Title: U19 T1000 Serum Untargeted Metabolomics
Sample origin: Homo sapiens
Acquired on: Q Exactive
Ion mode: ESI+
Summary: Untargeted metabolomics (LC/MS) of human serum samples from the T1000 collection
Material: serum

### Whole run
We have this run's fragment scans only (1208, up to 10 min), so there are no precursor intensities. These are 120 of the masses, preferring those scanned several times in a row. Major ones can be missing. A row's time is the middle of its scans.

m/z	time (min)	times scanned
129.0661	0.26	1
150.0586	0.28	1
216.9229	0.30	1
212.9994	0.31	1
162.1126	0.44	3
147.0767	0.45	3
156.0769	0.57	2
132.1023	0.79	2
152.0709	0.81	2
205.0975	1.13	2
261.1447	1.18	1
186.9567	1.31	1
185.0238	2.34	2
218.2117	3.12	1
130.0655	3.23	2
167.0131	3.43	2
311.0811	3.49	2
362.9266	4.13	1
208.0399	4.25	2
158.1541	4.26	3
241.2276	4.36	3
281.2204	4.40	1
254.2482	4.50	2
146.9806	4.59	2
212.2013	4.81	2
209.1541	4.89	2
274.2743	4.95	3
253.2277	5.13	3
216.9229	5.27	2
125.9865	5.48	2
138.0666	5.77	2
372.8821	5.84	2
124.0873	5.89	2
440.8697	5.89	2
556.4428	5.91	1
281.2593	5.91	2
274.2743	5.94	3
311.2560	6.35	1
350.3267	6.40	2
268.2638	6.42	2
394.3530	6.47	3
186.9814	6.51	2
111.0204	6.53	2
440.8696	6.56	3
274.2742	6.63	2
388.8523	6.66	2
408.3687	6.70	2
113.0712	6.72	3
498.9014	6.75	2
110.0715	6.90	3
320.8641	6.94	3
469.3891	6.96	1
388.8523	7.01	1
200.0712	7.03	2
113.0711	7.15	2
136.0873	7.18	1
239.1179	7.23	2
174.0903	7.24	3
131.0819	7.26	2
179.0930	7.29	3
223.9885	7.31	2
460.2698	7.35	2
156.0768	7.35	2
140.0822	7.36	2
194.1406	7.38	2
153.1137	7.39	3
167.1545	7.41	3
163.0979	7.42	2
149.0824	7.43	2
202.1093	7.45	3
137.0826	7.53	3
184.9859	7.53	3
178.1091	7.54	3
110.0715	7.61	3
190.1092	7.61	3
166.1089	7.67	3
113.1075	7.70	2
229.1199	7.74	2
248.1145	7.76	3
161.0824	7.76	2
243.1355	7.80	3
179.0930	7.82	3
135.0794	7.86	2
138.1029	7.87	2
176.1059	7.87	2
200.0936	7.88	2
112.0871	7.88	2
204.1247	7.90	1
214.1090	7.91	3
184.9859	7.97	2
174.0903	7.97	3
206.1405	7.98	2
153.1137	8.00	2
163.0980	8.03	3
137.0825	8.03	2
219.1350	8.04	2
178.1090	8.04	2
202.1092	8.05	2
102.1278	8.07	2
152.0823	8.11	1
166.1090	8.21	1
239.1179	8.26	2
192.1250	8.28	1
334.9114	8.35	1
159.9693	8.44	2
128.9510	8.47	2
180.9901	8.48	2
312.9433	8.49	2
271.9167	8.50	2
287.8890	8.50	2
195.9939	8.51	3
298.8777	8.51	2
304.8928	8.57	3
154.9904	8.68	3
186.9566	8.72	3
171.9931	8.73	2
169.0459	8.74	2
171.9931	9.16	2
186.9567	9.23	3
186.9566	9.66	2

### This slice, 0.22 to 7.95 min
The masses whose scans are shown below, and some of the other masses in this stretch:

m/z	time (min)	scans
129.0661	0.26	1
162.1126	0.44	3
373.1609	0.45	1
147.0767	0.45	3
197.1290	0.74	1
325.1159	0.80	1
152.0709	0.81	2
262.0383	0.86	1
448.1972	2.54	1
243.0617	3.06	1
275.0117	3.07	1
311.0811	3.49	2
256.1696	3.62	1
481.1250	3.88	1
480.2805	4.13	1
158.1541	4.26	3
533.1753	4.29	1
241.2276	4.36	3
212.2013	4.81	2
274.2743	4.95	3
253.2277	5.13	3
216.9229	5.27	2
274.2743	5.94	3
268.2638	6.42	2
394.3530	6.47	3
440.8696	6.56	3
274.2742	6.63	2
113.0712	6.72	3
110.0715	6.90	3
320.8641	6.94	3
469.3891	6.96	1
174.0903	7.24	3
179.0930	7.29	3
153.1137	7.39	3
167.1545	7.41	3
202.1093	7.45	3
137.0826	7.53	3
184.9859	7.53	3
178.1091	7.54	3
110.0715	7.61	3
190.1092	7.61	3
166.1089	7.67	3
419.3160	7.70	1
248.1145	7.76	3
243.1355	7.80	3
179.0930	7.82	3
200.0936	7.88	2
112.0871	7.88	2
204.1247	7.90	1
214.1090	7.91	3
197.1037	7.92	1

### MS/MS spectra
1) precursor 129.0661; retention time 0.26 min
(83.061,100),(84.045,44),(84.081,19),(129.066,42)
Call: The ion is C5H9N2O2+.
Annotated peaks:
m/z 129.066 C5H9N2O2+ precursor
m/z 84.045 C4H6NO+
m/z 83.061 C4H7N2+

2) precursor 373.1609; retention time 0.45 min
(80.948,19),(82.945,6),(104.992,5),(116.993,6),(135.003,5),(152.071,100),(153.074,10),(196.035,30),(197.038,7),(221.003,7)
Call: Ion C16H25N2O8+, likely [M+NH4]+ of C16H21NO8; structure open.
Candidates for C16H21NO8 [M+NH4]+, with the chance of each:
15% CCOC(=O)C1OC(Oc2ccc(NC(C)=O)cc2)C(O)C(O)C1O (in silico)
7% CC(=O)Nc1ccc(OC2OC(COC(C)=O)C(O)C(O)C2O)cc1
78% not listed
Annotated peaks:
m/z 221.003 C5H5N2O8+
m/z 152.071 C8H10NO2+
m/z 135.003 C2H3N2O5+
m/z 116.993 C2HN2O4+

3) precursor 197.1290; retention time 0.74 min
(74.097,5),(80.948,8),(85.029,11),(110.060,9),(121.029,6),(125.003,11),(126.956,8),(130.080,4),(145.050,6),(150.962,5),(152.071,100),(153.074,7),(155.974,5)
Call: The ion is C10H17N2O2+.
Candidates for C10H13NO2 [M+NH4]+, with the chance of each:
21% phenacetin, CCOc1ccc(NC(C)=O)cc1
79% not listed
Annotated peaks:
m/z 152.071 C8H10NO2+
m/z 110.060 C6H8NO+
m/z 85.029 C4H5O2+
m/z 74.097 C4H12N+

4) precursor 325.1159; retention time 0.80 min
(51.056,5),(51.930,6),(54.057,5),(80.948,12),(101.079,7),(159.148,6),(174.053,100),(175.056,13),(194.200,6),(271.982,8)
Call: Best ion formula, uncertain: C16H18N2NaO4+. This ion alone may not settle the call.
Annotated peaks:
m/z 174.053 C8H9NNaO2+

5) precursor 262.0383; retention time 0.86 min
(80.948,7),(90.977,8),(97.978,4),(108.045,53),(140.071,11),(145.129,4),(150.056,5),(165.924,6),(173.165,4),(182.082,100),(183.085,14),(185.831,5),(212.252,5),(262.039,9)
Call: Ion C9H12NO6S+, likely [M+H]+ of C9H11NO6S; structure open. Likely class: Organic sulfuric acids and derivatives.
Candidates for C9H11NO6S [M+H]+, with the chance of each:
28% (4-acetamido-2-methoxyphenyl) hydrogen sulfate, COc1cc(NC(C)=O)ccc1OS(=O)(=O)O
15% COc1ccc(NC(C)=O)cc1OS(=O)(=O)O (in silico)
57% not listed
Annotated peaks:
m/z 262.039 C9H12NO6S+ precursor
m/z 182.082 C9H12NO3+
m/z 150.056 C8H8NO2+
m/z 140.071 C7H10NO2+
m/z 108.045 C6H6NO+

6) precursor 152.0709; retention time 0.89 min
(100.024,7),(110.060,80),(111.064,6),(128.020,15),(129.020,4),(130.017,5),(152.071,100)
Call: Best structure, with high confidence: Acetaminophen, CC(=O)Nc1ccc(O)cc1 (C8H9NO2, [M+H]+).
Candidates for C8H9NO2 [M+H]+, with the chance of each:
95% Acetaminophen, CC(=O)Nc1ccc(O)cc1
5% not listed
Annotated peaks:
m/z 152.071 C8H10NO2+ precursor
m/z 110.060 C6H8NO+

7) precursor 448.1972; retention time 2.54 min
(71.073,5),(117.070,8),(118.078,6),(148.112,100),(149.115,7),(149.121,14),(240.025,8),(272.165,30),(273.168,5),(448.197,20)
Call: [M+H]+ of C23H29NO8; a weak lead is CNCCC(Oc1ccc(OC2OC(C(=O)O)C(O)C(O)C2O)cc1C)c1ccccc1 or something close to it.
Annotated peaks:
m/z 448.197 C23H30NO8+ precursor
m/z 272.165 C17H22NO2+
m/z 149.121 C10H15N+•
m/z 148.112 C10H14N+
m/z 117.070 C9H9+

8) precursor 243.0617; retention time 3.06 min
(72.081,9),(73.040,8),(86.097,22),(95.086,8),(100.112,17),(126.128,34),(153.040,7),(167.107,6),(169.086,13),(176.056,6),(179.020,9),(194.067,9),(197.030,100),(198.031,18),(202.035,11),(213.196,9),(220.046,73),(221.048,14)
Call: Low-mass fragments fit 73.040 C2H5N2O+. No confident formula. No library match.

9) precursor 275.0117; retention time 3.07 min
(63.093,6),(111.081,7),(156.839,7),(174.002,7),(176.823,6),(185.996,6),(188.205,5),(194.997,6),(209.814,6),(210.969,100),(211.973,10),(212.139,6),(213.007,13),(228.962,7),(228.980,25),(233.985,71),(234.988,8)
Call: Reads as inorganic or metal-containing ion.

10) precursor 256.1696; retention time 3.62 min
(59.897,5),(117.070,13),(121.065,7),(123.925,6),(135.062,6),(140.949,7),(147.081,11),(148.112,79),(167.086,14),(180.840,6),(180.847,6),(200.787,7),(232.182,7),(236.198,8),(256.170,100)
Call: The ion is C17H22NO+. Likely class: Phenol ethers.
Annotated peaks:
m/z 256.170 C17H22NO+ precursor
m/z 167.086 C13H11+
m/z 148.112 C10H14N+
m/z 147.081 C10H11O+
m/z 121.065 C8H9O+
m/z 117.070 C9H9+

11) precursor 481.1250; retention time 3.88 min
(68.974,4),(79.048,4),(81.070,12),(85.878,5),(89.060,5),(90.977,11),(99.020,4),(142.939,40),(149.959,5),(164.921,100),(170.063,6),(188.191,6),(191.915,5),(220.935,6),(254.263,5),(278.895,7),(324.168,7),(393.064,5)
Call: Low-mass fragments fit 89.060 C4H9O2+, 81.070 C6H9+. No confident formula. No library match.

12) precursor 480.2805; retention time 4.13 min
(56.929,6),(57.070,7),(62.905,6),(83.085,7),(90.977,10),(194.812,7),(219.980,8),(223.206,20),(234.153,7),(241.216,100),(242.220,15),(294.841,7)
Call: Low-mass fragments fit 83.085 C6H11+, 57.070 C4H9+. No confident formula. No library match.

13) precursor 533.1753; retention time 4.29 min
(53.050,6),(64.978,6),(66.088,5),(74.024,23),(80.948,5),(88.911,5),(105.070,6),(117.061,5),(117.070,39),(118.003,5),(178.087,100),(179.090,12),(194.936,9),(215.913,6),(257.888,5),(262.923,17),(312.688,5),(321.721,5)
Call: Low-mass fragments fit 117.070 C9H9+, 105.070 C8H9+, 74.024 C2H4NO2+. No confident formula. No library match.

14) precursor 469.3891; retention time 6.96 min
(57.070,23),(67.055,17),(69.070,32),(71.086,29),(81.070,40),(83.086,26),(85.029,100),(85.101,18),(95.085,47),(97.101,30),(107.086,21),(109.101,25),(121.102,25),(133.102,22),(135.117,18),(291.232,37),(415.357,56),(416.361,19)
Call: Best formula C28H52O5 as [M+H]+; not identified further.
Annotated peaks:
m/z 415.357 C28H47O2+
m/z 135.117 C10H15+
m/z 133.102 C10H13+
m/z 121.102 C9H13+
m/z 109.101 C8H13+
m/z 107.086 C8H11+
m/z 97.101 C7H13+
m/z 95.085 C7H11+
m/z 85.101 C6H13+
m/z 85.029 C4H5O2+
m/z 83.086 C6H11+
m/z 81.070 C6H9+
m/z 71.086 C5H11+
m/z 69.070 C5H9+
m/z 67.055 C5H7+
m/z 57.070 C4H9+

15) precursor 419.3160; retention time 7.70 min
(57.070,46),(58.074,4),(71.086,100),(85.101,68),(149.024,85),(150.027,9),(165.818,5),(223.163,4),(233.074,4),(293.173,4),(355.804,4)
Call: C26H42O4, seen as [M+H]+. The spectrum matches Diisononyl phthalate, C(CCCOC(=O)c1ccccc1C(=O)OCCCCCCC(C)C)CCC(C)C (MSI level 2). No standard was run, so an isomer is possible. Belongs to Benzene and substituted derivatives.
Annotated peaks:
m/z 149.024 C8H5O3+
m/z 85.101 C6H13+
m/z 71.086 C5H11+
m/z 57.070 C4H9+

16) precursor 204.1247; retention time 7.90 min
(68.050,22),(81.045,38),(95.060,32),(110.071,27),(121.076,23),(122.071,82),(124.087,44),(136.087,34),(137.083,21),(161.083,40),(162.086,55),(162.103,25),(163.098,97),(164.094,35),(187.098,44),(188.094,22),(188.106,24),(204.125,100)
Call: The ion is C10H14N5+.
Annotated peaks:
m/z 204.125 C10H14N5+ precursor
m/z 188.106 C10H12N4+•
m/z 188.094 C9H10N5+
m/z 187.098 C10H11N4+
m/z 164.094 C7H10N5+
m/z 163.098 C8H11N4+
m/z 162.103 C9H12N3+
m/z 161.083 C8H9N4+
m/z 137.083 C6H9N4+
m/z 136.087 C7H10N3+
m/z 124.087 C6H10N3+
m/z 122.071 C6H8N3+
m/z 121.076 C7H9N2+
m/z 110.071 C5H8N3+
m/z 95.060 C5H7N2+
m/z 81.045 C4H5N2+
m/z 68.050 C4H6N+

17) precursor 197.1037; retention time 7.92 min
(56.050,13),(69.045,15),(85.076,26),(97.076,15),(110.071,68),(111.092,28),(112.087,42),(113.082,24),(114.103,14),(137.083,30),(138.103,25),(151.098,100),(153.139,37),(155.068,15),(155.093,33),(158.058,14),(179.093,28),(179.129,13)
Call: Best ion formula, uncertain: C8H13N4O2+.
Annotated peaks:
m/z 179.093 C8H11N4O+
m/z 155.093 C6H11N4O+
m/z 151.098 C7H11N4+
m/z 138.103 C7H12N3+
m/z 137.083 C6H9N4+
m/z 114.103 C5H12N3+
m/z 113.082 C4H9N4+
m/z 112.087 C5H10N3+
m/z 111.092 C6H11N2+
m/z 110.071 C5H8N3+
m/z 97.076 C5H9N2+
m/z 85.076 C4H9N2+
m/z 69.045 C3H5N2+
m/z 56.050 C3H6N+

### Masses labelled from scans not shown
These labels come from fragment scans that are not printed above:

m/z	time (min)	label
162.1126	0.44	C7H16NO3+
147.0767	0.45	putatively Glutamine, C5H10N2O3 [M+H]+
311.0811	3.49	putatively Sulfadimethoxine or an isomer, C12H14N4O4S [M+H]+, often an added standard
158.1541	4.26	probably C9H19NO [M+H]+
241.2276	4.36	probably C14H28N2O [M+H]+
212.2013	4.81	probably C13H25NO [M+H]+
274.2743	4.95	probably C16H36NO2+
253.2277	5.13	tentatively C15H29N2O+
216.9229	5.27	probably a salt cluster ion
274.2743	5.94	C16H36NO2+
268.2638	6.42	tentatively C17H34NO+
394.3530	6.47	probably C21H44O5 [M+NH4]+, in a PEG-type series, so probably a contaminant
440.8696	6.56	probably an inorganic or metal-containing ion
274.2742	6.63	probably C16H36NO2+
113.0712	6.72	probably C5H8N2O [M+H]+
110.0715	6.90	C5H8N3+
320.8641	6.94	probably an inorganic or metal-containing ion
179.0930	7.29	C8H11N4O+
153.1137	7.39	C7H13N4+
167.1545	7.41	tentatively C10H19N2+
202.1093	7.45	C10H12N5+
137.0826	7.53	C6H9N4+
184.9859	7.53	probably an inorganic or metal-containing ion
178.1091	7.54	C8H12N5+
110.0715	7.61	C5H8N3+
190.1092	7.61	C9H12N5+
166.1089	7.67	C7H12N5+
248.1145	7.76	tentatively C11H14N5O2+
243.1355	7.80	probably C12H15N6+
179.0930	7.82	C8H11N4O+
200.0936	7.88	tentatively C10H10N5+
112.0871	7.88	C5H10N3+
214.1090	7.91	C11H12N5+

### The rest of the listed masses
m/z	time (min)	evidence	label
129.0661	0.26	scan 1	C5H9N2O2+
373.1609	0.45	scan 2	probably C16H21NO8 [M+NH4]+
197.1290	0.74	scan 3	C10H17N2O2+
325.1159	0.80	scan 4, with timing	probably [2M+Na]+ of the molecule that gives 152.0709 (Acetaminophen)
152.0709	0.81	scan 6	Acetaminophen, C8H9NO2 [M+H]+
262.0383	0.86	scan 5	probably C9H11NO6S [M+H]+
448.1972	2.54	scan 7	tentatively CNCCC(Oc1ccc(OC2OC(C(=O)O)C(O)C(O)C2O)cc1C)c1ccccc1 or an isomer, C23H29NO8 [M+H]+
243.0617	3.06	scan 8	not assigned
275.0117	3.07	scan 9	probably an inorganic or metal-containing ion
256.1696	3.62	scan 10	C17H22NO+
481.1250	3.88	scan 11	not assigned
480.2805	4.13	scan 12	not assigned
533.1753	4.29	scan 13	not assigned
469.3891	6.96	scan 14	probably C28H52O5 [M+H]+
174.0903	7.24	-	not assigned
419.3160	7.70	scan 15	putatively Diisononyl phthalate or an isomer, C26H42O4 [M+H]+, usually a lab contaminant
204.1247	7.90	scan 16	C10H14N5+
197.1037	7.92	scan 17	tentatively C8H13N4O2+

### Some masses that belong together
- At 0.81 min, 2 masses probably come from one molecule, Acetaminophen (C8H9NO2): 152.0709 [M+H]+ and 325.1159 [2M+Na]+.